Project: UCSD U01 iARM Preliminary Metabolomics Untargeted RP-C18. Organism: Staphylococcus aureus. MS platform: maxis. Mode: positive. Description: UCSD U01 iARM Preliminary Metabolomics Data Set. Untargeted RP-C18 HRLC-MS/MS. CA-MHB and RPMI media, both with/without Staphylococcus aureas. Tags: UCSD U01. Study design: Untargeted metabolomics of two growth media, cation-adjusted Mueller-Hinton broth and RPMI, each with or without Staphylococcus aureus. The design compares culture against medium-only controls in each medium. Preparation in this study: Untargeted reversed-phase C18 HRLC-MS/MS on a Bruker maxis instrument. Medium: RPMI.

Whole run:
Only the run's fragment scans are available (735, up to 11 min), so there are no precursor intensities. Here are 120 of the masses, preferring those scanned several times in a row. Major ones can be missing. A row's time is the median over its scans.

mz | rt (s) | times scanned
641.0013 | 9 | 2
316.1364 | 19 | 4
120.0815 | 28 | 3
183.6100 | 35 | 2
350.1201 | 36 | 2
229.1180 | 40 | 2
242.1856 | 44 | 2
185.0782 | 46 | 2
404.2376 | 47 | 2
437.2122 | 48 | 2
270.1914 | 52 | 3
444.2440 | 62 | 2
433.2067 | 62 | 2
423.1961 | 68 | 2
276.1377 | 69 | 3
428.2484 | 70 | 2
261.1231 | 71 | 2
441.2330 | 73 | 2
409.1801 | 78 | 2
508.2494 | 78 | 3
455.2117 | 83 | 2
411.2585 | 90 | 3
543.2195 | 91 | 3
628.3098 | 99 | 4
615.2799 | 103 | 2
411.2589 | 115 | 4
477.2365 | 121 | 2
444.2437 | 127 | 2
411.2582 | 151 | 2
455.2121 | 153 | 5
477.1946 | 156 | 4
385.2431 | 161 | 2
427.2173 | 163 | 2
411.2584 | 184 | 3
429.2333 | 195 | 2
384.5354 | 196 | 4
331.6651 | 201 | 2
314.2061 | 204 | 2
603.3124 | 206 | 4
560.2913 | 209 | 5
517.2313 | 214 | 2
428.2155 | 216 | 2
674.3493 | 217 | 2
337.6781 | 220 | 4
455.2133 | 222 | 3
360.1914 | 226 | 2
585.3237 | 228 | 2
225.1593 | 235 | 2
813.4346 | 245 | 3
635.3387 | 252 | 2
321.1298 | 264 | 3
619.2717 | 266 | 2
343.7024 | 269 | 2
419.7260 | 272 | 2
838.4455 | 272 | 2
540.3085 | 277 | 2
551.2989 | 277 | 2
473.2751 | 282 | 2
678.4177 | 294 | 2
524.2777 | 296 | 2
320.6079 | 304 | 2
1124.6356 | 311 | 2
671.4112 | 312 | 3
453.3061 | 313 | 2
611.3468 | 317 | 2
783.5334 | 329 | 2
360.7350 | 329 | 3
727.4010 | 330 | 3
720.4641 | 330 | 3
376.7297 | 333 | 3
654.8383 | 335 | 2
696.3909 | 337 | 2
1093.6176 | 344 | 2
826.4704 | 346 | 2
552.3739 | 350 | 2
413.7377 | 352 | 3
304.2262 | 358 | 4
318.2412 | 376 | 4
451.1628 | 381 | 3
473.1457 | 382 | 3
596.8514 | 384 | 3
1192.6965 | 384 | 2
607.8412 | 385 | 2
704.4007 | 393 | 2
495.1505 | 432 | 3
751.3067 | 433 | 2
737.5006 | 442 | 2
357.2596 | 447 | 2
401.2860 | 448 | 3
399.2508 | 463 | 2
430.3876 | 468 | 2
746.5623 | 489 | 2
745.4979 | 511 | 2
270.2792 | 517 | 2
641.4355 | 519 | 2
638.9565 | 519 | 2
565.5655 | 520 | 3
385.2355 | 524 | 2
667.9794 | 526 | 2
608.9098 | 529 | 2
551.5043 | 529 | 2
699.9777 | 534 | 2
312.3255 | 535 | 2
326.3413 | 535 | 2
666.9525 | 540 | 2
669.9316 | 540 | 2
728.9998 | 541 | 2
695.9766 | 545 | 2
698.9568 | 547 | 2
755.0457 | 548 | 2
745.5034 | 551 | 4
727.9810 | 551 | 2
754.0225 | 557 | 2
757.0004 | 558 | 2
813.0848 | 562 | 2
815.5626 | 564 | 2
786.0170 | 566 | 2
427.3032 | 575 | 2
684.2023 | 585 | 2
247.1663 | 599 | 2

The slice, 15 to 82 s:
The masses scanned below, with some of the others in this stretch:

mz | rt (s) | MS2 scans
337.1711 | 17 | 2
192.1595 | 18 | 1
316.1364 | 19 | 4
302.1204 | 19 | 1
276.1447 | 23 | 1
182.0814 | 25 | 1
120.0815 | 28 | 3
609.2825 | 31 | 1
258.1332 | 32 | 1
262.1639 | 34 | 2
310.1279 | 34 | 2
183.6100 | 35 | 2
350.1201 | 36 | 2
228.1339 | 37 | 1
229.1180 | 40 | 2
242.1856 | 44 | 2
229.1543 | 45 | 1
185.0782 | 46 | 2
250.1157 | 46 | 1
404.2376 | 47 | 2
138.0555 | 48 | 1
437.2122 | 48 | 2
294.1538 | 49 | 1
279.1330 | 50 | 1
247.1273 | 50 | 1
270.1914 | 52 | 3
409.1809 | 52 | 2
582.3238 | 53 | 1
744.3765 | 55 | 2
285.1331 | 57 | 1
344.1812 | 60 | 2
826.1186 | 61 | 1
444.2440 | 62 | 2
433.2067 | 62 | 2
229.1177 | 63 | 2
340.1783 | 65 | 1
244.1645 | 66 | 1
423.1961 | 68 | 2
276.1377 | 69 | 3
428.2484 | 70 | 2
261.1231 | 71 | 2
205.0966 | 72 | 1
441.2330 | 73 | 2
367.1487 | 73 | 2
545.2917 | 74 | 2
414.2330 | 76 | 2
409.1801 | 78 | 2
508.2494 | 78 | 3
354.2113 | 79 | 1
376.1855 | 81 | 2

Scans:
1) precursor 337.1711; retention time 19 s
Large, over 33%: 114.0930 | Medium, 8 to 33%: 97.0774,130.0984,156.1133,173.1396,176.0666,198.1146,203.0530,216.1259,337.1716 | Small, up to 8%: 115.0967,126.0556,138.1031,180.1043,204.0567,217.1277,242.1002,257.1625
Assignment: Fragments with one fitting formula: 97.0774 C5H9N2+. Candidate ion formulas, none certain: C12H25N4O7+, score 0.10. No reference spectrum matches.

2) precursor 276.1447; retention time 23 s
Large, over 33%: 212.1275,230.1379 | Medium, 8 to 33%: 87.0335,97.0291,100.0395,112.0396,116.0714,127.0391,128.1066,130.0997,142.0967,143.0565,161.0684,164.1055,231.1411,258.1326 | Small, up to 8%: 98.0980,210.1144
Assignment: The ion is C12H22NO6+. (p = 1.00). Likely class: Carboxylic acids and derivatives.
Structure candidates for C12H23NO7 [M+H-H2O]+, most likely first: 0.17 CC(C)CC(NCC(=O)C(O)C(O)C(O)CO)C(=O)O | 0.16 CC(C)CC(NC(C=O)C(O)C(O)C(O)CO)C(=O)O | 0.67 none of these
Peak formulas, by exact mass: 258.1326 C12H20NO5+ (loss of H2O) | 230.1379 C11H20NO4+ (loss of CH2O2) | 212.1275 C11H18NO3+ (loss of CH2O2 + H2O) | 210.1144 C11H16NO3+ | 128.1066 C7H14NO+ (loss of C5H8O5) | 127.0391 C6H7O3+ (loss of C6H15NO3) | 116.0714 C5H10NO2+ (loss of C7H12O4) | 112.0396 C5H6NO2+ (loss of C7H16O4) | 100.0395 C4H6NO2+ (loss of C8H16O4) | 98.0980 C6H12N+ (loss of C6H10O6) | 97.0291 C5H5O2+ (loss of C7H17NO4)

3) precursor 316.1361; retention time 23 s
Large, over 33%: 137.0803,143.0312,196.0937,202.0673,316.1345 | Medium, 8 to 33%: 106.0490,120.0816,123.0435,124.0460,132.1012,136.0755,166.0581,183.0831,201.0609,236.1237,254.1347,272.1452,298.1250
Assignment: Best ion formula, uncertain: C12H23NNaO7+. (p = 0.57).
Peak formulas, by exact mass: 316.1345 C12H23NNaO7+ (precursor) | 298.1250 C12H21NNaO6+ (loss of H2O) | 272.1452 C11H23NNaO5+ (loss of CO2) | 254.1347 C11H21NNaO4+ (loss of CH2O3) | 202.0673 C6H13NNaO5+ (loss of C6H10O2) | 196.0937 C8H15NNaO3+ (loss of C4H8O4) | 143.0312 C4H8NaO4+ (loss of C8H15NO3) | 137.0803 C5H13O4+ (loss of C7H10NNaO3) | 132.1012 C6H14NO2+ (loss of C6H9NaO5) | 120.0816 C8H10N+ | 106.0490 C3H8NO3+

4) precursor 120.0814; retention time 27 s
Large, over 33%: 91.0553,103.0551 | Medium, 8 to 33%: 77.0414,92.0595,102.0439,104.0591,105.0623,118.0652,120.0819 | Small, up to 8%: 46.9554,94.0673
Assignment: The ion is C8H10N+. (p = 1.00).
Peak formulas, by exact mass: 120.0819 C8H10N+ (precursor) | 103.0551 C8H7+ (loss of NH3) | 94.0673 C6H8N+ (loss of C2H2) | 91.0553 C7H7+ (loss of CH3N)

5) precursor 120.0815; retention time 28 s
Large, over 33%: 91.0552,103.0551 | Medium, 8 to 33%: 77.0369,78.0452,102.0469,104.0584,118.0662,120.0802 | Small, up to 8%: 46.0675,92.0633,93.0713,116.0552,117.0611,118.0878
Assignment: The ion is C8H10N+. (p = 0.92).
Peak formulas, by exact mass: 120.0802 C8H10N+ (precursor) | 103.0551 C8H7+ (loss of NH3) | 93.0713 C7H9+ (loss of HCN) | 91.0552 C7H7+ (loss of CH3N)

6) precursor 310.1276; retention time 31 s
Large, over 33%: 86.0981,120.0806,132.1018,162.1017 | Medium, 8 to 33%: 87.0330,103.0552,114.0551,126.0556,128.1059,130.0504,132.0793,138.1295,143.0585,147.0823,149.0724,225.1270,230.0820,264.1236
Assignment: Best ion formula, uncertain: C15H20NO6+. This scan alone may not settle the call. (p = 0.76).
Peak formulas, by exact mass: 264.1236 C14H18NO4+ (loss of CH2O2) | 230.0820 C13H12NO3+ | 147.0823 C10H11O+ (loss of C5H9NO5) | 138.1295 C9H16N+ (loss of C6H4O6) | 132.1018 C6H14NO2+ (loss of C9H6O4) | 130.0504 C5H8NO3+ (loss of C10H12O3) | 128.1059 C7H14NO+ (loss of C8H6O5) | 126.0556 C6H8NO2+ (loss of C9H12O4) | 120.0806 C8H10N+ (loss of C7H10O6) | 114.0551 C5H8NO2+ (loss of C10H12O4) | 103.0552 C8H7+ | 86.0981 C5H12N+

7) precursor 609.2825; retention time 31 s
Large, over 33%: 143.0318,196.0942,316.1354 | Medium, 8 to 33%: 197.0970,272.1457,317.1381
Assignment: Best ion formula, uncertain: C24H46N2NaO14+. (p = 0.73). Likely class: Carboxylic acids and derivatives.
Peak formulas, by exact mass: 196.0942 C8H15NNaO3+

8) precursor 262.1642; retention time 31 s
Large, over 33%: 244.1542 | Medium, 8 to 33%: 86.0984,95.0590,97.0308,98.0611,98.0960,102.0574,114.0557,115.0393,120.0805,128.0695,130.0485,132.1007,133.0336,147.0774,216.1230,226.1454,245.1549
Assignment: Best ion formula, uncertain: C12H24NO5+. (p = 0.57).
Peak formulas, by exact mass: 244.1542 C12H22NO4+ (loss of H2O) | 226.1454 C12H20NO3+ (loss of 2 H2O) | 216.1230 C10H18NO4+ (loss of C2H6O) | 132.1007 C6H14NO2+ (loss of C6H10O3) | 130.0485 C5H8NO3+ (loss of C7H16O2) | 128.0695 C6H10NO2+ (loss of C6H14O3) | 120.0805 C8H10N+ | 115.0393 C5H7O3+ (loss of C7H17NO2) | 114.0557 C5H8NO2+ (loss of C7H16O3) | 98.0960 C6H12N+ (loss of C6H12O5) | 98.0611 C5H8NO+ (loss of C7H16O4) | 86.0984 C5H12N+ (loss of C7H12O5)

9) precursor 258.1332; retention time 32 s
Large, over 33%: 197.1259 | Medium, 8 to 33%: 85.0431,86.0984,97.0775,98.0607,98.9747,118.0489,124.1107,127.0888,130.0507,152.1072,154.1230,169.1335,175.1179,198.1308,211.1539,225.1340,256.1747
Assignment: Fragments with one fitting formula: 127.0888 C6H11N2O+, 118.0489 C4H8NO3+, 97.0775 C5H9N2+, 86.0984 C5H12N+. No formula scored well. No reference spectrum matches.

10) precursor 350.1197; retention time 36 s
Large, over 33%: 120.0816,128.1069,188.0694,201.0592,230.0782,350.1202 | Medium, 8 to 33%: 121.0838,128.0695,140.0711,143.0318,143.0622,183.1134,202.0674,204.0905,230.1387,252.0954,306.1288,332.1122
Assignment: Precursor loses H2O to 332.1122, CO2 to 306.1288, C6H10O5 to 188.0694. Candidate ion formulas, none certain: C12H20N3O9+, score 0.46. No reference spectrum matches.

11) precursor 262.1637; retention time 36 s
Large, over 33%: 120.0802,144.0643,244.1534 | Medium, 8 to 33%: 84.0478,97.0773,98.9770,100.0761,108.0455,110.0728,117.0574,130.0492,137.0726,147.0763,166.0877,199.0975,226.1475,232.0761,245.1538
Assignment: Ion C12H24NO5+, likely [M+H]+ of C12H23NO5; structure open. This scan alone may not settle the call. (p = 0.73).
Peak formulas, by exact mass: 244.1534 C12H22NO4+ (loss of H2O) | 199.0975 C10H15O4+ | 166.0877 C9H12NO2+ | 144.0643 C6H10NO3+ (loss of C6H14O2) | 130.0492 C5H8NO3+ (loss of C7H16O2) | 120.0802 C8H10N+ | 108.0455 C6H6NO+ | 100.0761 C5H10NO+ (loss of C7H14O4)

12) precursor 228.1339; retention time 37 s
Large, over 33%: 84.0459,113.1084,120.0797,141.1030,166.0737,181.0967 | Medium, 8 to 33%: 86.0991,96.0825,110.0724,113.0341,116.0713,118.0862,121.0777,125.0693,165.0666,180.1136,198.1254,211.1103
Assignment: Ion C10H18N3O3+, likely [M+H]+ of C10H17N3O3; structure open. (p = 0.91). Likely class: Carboxylic acids and derivatives. This scan alone may not settle the call.
Structure candidates for C10H17N3O3 [M+H]+, most likely first: 0.12 CC(C)CC1NC(=O)C(CC(N)=O)NC1=O | 0.12 Cordycedipeptide A, CCC(C)C1NC(=O)C(CC(N)=O)NC1=O | 0.76 none of these
Peak formulas, by exact mass: 211.1103 C10H15N2O3+ (loss of NH3) | 198.1254 C9H16N3O2+ (loss of CH2O) | 181.0967 C9H13N2O2+ (loss of CH5NO) | 180.1136 C9H14N3O+ (loss of CH4O2) | 165.0666 C8H9N2O2+ | 141.1030 C7H13N2O+ (loss of C3H5NO2) | 121.0777 C7H9N2+ (loss of C3H9NO3) | 120.0797 C8H10N+ (loss of C2H8N2O3) | 118.0862 C5H12NO2+ (loss of C5H6N2O) | 116.0713 C5H10NO2+ (loss of C5H8N2O) | 113.1084 C6H13N2+ (loss of C4H5NO3) | 113.0341 C4H5N2O2+ (loss of C6H13NO) | 110.0724 C5H8N3+ (loss of C5H10O3) | 96.0825 C6H10N+ (loss of C4H8N2O3) | 84.0459 C4H6NO+ (loss of C6H12N2O2)

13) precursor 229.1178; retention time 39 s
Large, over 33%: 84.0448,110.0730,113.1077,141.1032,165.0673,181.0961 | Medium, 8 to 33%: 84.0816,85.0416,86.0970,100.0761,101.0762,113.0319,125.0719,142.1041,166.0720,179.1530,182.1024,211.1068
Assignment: Ion C10H17N2O4+, likely [M+H]+ of C10H16N2O4; structure open. (p = 0.75).
Peak formulas, by exact mass: 211.1068 C10H15N2O3+ (loss of H2O) | 181.0961 C9H13N2O2+ (loss of CH4O2) | 165.0673 C8H9N2O2+ | 141.1032 C7H13N2O+ (loss of C3H4O3) | 125.0719 C6H9N2O+ (loss of C4H8O3) | 113.1077 C6H13N2+ (loss of C4H4O4) | 100.0761 C5H10NO+ (loss of C5H7NO3) | 86.0970 C5H12N+ (loss of C5H5NO4) | 85.0416 C3H5N2O+ (loss of C7H12O3) | 84.0816 C5H10N+ (loss of C5H7NO4) | 84.0448 C4H6NO+ (loss of C6H11NO3)

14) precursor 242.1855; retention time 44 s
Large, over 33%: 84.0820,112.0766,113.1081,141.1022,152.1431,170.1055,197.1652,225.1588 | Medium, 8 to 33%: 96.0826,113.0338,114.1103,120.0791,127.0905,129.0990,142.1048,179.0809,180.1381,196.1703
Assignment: The ion is C12H24N3O2+. This scan alone may not settle the call. (p = 0.95).
Peak formulas, by exact mass: 225.1588 C12H21N2O2+ (loss of NH3) | 197.1652 C11H21N2O+ (loss of CH3NO) | 180.1381 C11H18NO+ (loss of CH6N2O) | 152.1431 C10H18N+ (loss of C2H6N2O2) | 141.1022 C7H13N2O+ (loss of C5H11NO) | 113.1081 C6H13N2+ (loss of C6H11NO2) | 113.0338 C4H5N2O2+ (loss of C8H19N) | 112.0766 C6H10NO+ (loss of C6H14N2O) | 96.0826 C6H10N+ (loss of C6H14N2O2) | 84.0820 C5H10N+ (loss of C7H14N2O2)

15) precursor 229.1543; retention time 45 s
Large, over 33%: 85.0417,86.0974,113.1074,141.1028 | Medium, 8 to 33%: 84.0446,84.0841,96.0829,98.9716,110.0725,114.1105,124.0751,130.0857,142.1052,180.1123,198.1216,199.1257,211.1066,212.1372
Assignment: Best ion formula, uncertain: C11H21N2O3+. (p = 0.81).
Structure candidates for C11H20N2O3 [M+H]+, most likely first: 0.14 Leucylproline, CC(C)CC(N)C(=O)N1CCCC1C(=O)O | 0.86 none of these
Peak formulas, by exact mass: 141.1028 C7H13N2O+ (loss of C4H8O2) | 130.0857 C6H12NO2+ (loss of C5H9NO) | 124.0751 C7H10NO+ (loss of C4H11NO2) | 113.1074 C6H13N2+ (loss of C5H8O3) | 96.0829 C6H10N+ (loss of C5H11NO3) | 86.0974 C5H12N+ (loss of C6H9NO3) | 85.0417 C3H5N2O+ (loss of C8H16O2) | 84.0446 C4H6NO+ (loss of C7H15NO2)

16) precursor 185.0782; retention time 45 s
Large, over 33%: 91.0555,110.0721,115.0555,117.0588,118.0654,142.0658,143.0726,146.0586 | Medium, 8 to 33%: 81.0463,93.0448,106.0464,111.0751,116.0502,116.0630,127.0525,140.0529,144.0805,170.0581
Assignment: No formula scored well. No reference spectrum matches.

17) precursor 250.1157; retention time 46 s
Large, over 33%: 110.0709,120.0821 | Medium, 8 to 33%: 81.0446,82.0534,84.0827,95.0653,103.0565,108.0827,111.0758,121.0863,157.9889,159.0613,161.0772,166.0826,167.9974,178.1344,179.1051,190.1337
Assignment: Best ion formula, uncertain: C10H17N3NaO3+. This ion alone may not settle the call. (p = 0.84).
Peak formulas, by exact mass: 179.1051 C9H16NaO2+ (loss of CHN3O) | 166.0826 C7H13NNaO2+ (loss of C3H4N2O) | 120.0821 C8H10N+ (loss of C2H7N2NaO3) | 108.0827 C7H10N+ (loss of C3H7N2NaO3) | 84.0827 C5H10N+ (loss of C5H7N2NaO3) | 81.0446 C4H5N2+ (loss of C6H12NNaO3)

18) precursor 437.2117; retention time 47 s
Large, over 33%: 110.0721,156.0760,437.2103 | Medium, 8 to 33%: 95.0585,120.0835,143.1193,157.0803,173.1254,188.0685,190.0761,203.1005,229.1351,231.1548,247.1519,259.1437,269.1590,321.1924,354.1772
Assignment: No formula scored well. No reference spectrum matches.

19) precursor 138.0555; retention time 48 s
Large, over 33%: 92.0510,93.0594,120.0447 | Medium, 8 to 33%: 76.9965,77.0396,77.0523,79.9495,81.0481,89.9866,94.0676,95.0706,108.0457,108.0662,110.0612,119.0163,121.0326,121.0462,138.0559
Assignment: The ion is C7H8NO2+. (p = 1.00).
Peak formulas, by exact mass: 138.0559 C7H8NO2+ (precursor) | 120.0447 C7H6NO+ (loss of H2O) | 110.0612 C6H8NO+ (loss of CO) | 108.0457 C6H6NO+ (loss of CH2O) | 92.0510 C6H6N+ (loss of CH2O2) | 77.0396 C6H5+ (loss of CH3NO2)

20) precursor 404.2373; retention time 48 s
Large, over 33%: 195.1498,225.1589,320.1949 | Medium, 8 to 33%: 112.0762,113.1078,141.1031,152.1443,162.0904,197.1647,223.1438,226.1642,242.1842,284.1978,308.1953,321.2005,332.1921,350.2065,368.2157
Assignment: Precursor loses 3 H2O to 350.2065, C6H10O5 to 242.1842. Fragments with one fitting formula: 152.1443 C10H18N+, 113.1078 C6H13N2+. No formula scored well. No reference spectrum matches.

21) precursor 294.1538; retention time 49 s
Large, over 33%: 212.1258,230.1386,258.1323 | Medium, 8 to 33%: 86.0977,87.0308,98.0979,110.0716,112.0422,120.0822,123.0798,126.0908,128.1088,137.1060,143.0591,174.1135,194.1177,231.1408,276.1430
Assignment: Ion C12H24NO7+, likely [M+H]+ of C12H23NO7; structure open. (p = 0.95).
Structure candidates for C12H23NO7 [M+H]+, most likely first: 0.13 CCC(C)C(NC(C=O)C(O)C(O)C(O)CO)C(=O)O (in silico) | 0.10 CC(C)CC(NC(C=O)C(O)C(O)C(O)CO)C(=O)O | 0.77 none of these
Peak formulas, by exact mass: 276.1430 C12H22NO6+ (loss of H2O) | 258.1323 C12H20NO5+ (loss of 2 H2O) | 230.1386 C11H20NO4+ (loss of CH2O2 + H2O) | 194.1177 C11H16NO2+ | 174.1135 C8H16NO3+ (loss of C4H8O4) | 128.1088 C7H14NO+ (loss of C5H10O6) | 126.0908 C7H12NO+ (loss of C5H12O6) | 123.0798 C8H11O+ | 120.0822 C8H10N+ | 98.0979 C6H12N+ (loss of C6H12O7) | 86.0977 C5H12N+

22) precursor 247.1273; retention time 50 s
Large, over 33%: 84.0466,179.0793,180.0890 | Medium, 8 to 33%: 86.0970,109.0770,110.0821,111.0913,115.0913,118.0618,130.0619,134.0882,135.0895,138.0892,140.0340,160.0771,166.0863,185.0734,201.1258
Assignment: Fragments with one fitting formula: 109.0770 C6H9N2+, 86.0970 C5H12N+. No formula scored well. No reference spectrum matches.

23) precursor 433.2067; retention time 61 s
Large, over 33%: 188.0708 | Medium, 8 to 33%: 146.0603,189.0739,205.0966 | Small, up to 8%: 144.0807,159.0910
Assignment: Ion C21H29N4O6+, likely [M+H]+ of C21H28N4O6; structure open. (p = 0.98).
Peak formulas, by exact mass: 205.0966 C11H13N2O2+ | 188.0708 C11H10NO2+ | 159.0910 C10H11N2+ | 146.0603 C9H8NO+ | 144.0807 C10H10N+

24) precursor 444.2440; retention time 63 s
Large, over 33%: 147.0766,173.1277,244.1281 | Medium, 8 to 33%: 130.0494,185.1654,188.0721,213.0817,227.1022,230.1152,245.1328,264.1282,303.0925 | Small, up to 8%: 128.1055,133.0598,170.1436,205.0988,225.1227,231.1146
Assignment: Ion C19H34N5O7+, likely [M+H]+ of C19H33N5O7; structure open. (p = 0.92).
Structure candidates for C19H33N5O7 [M+H]+, most likely first: 0.13 CCC(C)C(NC(=O)C(N)CO)C(=O)N1CCCC1C(=O)NC(CCC(N)=O)C(=O)O (in silico) | 0.06 CC(C)CC(NC(=O)C(N)CO)C(=O)N1CCCC1C(=O)NC(CCC(N)=O)C(=O)O (in silico) | 0.81 none of these
Peak formulas, by exact mass: 303.0925 C10H15N4O7+ (loss of C9H19N) | 264.1282 C8H18N5O5+ (loss of C11H16O2) | 231.1146 C13H15N2O2+ | 230.1152 C9H16N3O4+ | 227.1022 C10H15N2O4+ | 213.0817 C4H13N4O6+ | 205.0988 C11H13N2O2+ | 188.0721 C11H10NO2+ | 185.1654 C10H21N2O+ | 147.0766 C5H11N2O3+ | 130.0494 C5H8NO3+

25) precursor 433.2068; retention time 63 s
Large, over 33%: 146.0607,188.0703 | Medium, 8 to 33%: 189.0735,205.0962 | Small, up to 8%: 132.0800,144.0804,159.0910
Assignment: Ion C21H29N4O6+, likely [M+H]+ of C21H28N4O6; structure open. (p = 0.95).
Peak formulas, by exact mass: 188.0703 C11H10NO2+ | 159.0910 C10H11N2+ | 146.0607 C9H8NO+ | 144.0804 C10H10N+ | 132.0800 C9H10N+

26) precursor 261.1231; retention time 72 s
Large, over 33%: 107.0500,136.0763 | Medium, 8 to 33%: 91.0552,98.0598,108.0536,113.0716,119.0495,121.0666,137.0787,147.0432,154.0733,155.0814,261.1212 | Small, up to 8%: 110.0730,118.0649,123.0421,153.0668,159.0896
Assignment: C14H16N2O3, [M+H]+: cyclo(tyrosyl-prolyl) or an isomer (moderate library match). O=C1NC(Cc2ccc(O)cc2)C(=O)N2CCCC12. Compound class: Organic acids and derivatives / Carboxylic acids and derivatives.
Peak formulas, by exact mass: 155.0814 C7H11N2O2+ (loss of C7H6O) | 153.0668 C7H9N2O2+ (loss of C7H8O) | 147.0432 C9H7O2+ (loss of C5H10N2O) | 136.0763 C8H10NO+ (loss of C6H7NO2) | 121.0666 C8H9O+ (loss of C6H8N2O2) | 119.0495 C8H7O+ (loss of C6H10N2O2) | 118.0649 C8H8N+ (loss of C6H9NO3) | 113.0716 C5H9N2O+ (loss of C9H8O2) | 107.0500 C7H7O+ (loss of C7H10N2O2) | 98.0598 C5H8NO+ (loss of C9H9NO2) | 91.0552 C7H7+ (loss of C7H10N2O3)

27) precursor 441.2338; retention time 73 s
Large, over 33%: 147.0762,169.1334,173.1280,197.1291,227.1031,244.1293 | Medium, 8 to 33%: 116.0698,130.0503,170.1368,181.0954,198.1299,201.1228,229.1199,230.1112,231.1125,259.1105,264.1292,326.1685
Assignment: Ion C20H33N4O7+, likely [M+H]+ of C20H32N4O7; structure open. (p = 0.95).
Structure candidates for C20H32N4O7 [M+H]+, most likely first: 0.14 CC(C)C(NC(=O)C1CCCN1)C(=O)NC(CCC(=O)O)C(=O)N1CCCC1C(=O)O (in silico) | 0.86 none of these
Peak formulas, by exact mass: 326.1685 C15H24N3O5+ (loss of C5H9NO2) | 244.1293 C10H18N3O4+ (loss of C10H15NO3) | 231.1125 C13H15N2O2+ | 229.1199 C10H17N2O4+ | 227.1031 C10H15N2O4+ | 201.1228 C9H17N2O3+ | 197.1291 C10H17N2O2+ | 173.1280 C8H17N2O2+ | 169.1334 C9H17N2O+ | 147.0762 C5H11N2O3+ | 130.0503 C5H8NO3+

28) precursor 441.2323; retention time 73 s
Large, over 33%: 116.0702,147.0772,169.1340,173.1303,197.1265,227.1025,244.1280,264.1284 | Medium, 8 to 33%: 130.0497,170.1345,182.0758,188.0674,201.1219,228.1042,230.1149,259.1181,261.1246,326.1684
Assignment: Ion C20H33N4O7+, likely [M+H]+ of C20H32N4O7; structure open. (p = 0.93).
Structure candidates for C20H32N4O7 [M+H]+, most likely first: 0.14 CC(C)C(NC(=O)C1CCCN1)C(=O)NC(CCC(=O)O)C(=O)N1CCCC1C(=O)O (in silico) | 0.86 none of these
Peak formulas, by exact mass: 261.1246 C14H17N2O3+ (loss of C6H16N2O4) | 259.1181 C12H19O6+ (loss of C8H14N4O) | 244.1280 C10H18N3O4+ (loss of C10H15NO3) | 230.1149 C9H16N3O4+ | 227.1025 C10H15N2O4+ | 201.1219 C9H17N2O3+ | 197.1265 C5H17N4O4+ | 188.0674 C6H10N3O4+ | 182.0758 C4H12N3O5+ | 173.1303 C8H17N2O2+ | 169.1340 C9H17N2O+ | 147.0772 C5H11N2O3+ | 130.0497 C5H8NO3+ | 116.0702 C5H10NO2+

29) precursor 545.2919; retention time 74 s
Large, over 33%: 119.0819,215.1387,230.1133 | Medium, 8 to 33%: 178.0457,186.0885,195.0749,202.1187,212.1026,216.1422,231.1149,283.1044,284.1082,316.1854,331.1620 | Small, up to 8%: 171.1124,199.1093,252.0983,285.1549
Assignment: Ion C23H41N6O9+, likely [M+H]+ of C23H40N6O9; structure open. (p = 0.96). Likely class: Carboxylic acids and derivatives.
Structure candidates for C23H40N6O9 [M+H]+, most likely first: 0.22 CC(C)C(NC(=O)C1CCCN1C(=O)C(NC(=O)C(CCC(N)=O)NC(=O)C(N)C(C)O)C(C)O)C(=O)O (in silico) | 0.78 none of these
Peak formulas, by exact mass: 252.0983 C11H14N3O4+ | 230.1133 C9H16N3O4+ | 215.1387 C10H19N2O3+ | 212.1026 C9H14N3O3+ | 202.1187 C8H16N3O3+ | 199.1093 C9H15N2O3+ | 186.0885 C7H12N3O3+ | 178.0457 C4H8N3O5+ | 171.1124 C8H15N2O2+ | 119.0819 C4H11N2O2+

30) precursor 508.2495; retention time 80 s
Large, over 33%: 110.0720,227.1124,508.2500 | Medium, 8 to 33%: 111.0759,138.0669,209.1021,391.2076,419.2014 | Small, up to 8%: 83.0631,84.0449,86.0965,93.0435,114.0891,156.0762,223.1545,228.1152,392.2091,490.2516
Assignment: Ion C22H34N7O7+, likely [M+H]+ of C22H33N7O7; structure open. (p = 0.90). Likely class: Polypeptides.
Structure candidates for C22H33N7O7 [M+H]+, most likely first: 0.21 CCC(C)C(NC(=O)CNC(=O)C1CCC(=O)N1)C(=O)NC(Cc1cnc[nH]1)C(=O)NC(C)C(=O)O (in silico) | 0.79 none of these
Peak formulas, by exact mass: 508.2500 C22H34N7O7+ (precursor) | 419.2014 C19H27N6O5+ (loss of C3H7NO2) | 156.0762 C6H10N3O2+ | 138.0669 C6H8N3O+ | 110.0720 C5H8N3+ | 93.0435 C5H5N2+ | 86.0965 C5H12N+ | 84.0449 C4H6NO+

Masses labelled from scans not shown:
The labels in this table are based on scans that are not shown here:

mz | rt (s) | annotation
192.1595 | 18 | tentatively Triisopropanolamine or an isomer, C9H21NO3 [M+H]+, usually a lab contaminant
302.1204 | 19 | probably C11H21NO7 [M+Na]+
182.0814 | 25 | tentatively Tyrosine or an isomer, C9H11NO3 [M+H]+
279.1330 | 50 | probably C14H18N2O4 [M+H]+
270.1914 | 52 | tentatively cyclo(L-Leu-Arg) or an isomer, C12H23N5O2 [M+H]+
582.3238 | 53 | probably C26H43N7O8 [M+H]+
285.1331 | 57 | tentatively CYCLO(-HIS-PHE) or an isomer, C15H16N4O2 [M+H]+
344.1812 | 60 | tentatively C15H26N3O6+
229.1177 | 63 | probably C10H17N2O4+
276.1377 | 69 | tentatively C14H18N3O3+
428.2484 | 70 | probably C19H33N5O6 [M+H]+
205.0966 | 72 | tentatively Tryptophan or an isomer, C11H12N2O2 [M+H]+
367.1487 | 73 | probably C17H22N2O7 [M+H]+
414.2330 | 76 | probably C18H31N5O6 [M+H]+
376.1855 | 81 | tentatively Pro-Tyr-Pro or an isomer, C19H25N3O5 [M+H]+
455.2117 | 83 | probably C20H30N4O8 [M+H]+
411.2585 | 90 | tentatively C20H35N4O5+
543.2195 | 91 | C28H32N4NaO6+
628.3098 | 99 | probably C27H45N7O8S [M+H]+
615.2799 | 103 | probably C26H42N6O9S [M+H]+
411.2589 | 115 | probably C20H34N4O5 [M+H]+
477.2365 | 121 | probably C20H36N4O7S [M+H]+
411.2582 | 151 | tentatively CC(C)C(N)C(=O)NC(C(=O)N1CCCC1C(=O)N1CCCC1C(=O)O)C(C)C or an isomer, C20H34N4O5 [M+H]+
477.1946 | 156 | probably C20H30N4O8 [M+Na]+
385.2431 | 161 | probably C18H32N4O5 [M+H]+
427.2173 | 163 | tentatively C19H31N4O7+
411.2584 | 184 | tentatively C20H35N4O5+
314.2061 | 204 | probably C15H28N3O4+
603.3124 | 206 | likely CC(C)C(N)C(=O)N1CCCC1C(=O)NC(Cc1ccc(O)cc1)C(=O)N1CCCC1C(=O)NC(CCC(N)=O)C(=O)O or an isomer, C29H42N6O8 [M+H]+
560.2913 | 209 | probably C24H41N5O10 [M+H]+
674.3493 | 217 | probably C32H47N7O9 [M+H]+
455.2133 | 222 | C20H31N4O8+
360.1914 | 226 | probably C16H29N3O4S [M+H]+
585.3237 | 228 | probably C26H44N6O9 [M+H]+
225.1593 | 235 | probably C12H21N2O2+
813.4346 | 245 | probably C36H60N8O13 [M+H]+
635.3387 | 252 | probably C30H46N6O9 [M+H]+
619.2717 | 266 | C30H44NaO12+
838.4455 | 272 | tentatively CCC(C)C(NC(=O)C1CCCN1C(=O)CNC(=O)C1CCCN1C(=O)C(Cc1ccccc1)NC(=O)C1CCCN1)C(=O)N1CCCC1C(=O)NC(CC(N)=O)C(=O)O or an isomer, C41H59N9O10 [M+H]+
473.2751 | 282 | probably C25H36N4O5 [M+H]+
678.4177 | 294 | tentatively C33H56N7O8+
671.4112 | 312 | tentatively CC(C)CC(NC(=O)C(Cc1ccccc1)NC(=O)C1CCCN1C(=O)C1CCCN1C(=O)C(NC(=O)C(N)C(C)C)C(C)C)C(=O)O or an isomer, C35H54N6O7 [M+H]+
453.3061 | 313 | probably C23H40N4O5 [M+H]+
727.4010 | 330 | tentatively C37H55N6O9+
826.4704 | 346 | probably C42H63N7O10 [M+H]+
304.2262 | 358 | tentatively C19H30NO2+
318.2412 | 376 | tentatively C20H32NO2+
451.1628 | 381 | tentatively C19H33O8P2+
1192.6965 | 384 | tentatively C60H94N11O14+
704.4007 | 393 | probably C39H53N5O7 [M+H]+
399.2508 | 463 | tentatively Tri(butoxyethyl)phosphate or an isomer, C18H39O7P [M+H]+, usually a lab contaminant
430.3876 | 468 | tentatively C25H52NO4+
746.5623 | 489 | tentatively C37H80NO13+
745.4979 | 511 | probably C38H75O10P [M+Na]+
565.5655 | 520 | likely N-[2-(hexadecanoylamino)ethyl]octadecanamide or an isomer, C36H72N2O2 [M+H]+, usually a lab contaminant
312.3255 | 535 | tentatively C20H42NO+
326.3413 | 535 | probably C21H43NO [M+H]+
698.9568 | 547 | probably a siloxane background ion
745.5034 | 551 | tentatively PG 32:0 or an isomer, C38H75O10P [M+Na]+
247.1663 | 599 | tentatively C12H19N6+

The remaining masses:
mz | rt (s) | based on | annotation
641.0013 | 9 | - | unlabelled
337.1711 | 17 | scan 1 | unlabelled
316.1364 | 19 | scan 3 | tentatively C12H23NNaO7+
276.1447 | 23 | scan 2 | C12H22NO6+
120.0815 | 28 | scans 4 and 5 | C8H10N+
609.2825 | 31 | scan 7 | tentatively C24H46N2NaO14+
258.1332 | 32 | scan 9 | unlabelled
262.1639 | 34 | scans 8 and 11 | probably C12H23NO5 [M+H]+
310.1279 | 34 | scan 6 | tentatively C15H20NO6+
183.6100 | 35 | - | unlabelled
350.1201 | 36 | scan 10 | unlabelled
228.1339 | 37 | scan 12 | probably C10H17N3O3 [M+H]+
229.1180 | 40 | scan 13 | probably C10H16N2O4 [M+H]+
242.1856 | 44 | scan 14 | probably C12H24N3O2+
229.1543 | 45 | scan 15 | tentatively C11H21N2O3+
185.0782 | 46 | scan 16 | unlabelled
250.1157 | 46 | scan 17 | tentatively C10H17N3NaO3+
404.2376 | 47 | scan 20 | unlabelled
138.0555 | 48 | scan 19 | C7H8NO2+
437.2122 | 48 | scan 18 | unlabelled
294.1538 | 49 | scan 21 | probably C12H23NO7 [M+H]+
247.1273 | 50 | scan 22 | unlabelled
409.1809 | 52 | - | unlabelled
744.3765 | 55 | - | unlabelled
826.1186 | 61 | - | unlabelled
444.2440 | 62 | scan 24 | probably C19H33N5O7 [M+H]+
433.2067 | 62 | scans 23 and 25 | probably C21H28N4O6 [M+H]+
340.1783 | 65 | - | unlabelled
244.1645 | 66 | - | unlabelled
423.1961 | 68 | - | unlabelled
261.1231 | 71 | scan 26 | tentatively cyclo(tyrosyl-prolyl) or an isomer, C14H16N2O3 [M+H]+
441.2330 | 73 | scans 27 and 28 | probably C20H32N4O7 [M+H]+
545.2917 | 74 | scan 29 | probably C23H40N6O9 [M+H]+
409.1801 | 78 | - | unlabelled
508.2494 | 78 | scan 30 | probably C22H33N7O7 [M+H]+
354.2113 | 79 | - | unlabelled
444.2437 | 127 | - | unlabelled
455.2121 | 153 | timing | probably [M+H]+ of the molecule that gives 477.1946 (C20H30N4O8)
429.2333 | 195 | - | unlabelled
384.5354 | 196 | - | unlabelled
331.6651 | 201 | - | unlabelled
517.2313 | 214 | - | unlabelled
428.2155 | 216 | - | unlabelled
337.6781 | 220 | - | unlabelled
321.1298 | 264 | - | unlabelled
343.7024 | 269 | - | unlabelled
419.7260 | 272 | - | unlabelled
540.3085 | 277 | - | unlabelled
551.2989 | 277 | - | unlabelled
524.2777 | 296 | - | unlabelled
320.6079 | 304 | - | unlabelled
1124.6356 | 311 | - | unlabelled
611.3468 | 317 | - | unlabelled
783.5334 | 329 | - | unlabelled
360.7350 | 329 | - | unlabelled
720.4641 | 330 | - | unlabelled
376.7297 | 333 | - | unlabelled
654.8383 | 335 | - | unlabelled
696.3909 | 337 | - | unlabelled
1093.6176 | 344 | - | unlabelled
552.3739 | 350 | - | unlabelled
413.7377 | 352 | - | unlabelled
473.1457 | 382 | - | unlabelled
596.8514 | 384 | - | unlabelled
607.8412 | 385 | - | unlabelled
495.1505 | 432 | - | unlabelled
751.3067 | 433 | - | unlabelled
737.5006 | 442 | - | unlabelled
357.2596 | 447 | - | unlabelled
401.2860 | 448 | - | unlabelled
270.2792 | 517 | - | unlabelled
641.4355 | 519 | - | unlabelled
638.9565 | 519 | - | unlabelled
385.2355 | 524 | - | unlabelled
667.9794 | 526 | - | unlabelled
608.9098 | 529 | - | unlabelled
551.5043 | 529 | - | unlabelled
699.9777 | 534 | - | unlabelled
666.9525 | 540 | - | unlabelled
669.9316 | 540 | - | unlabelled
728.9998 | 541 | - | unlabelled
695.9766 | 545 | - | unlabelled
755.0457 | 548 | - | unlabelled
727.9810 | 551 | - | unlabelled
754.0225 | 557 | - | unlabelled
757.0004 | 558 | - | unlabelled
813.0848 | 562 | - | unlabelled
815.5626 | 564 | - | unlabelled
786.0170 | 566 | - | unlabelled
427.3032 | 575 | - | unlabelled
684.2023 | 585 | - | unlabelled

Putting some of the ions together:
- At 156 s, 2 masses probably come from one molecule, C20H30N4O8: 477.1946 [M+Na]+ and 455.2121 [M+H]+.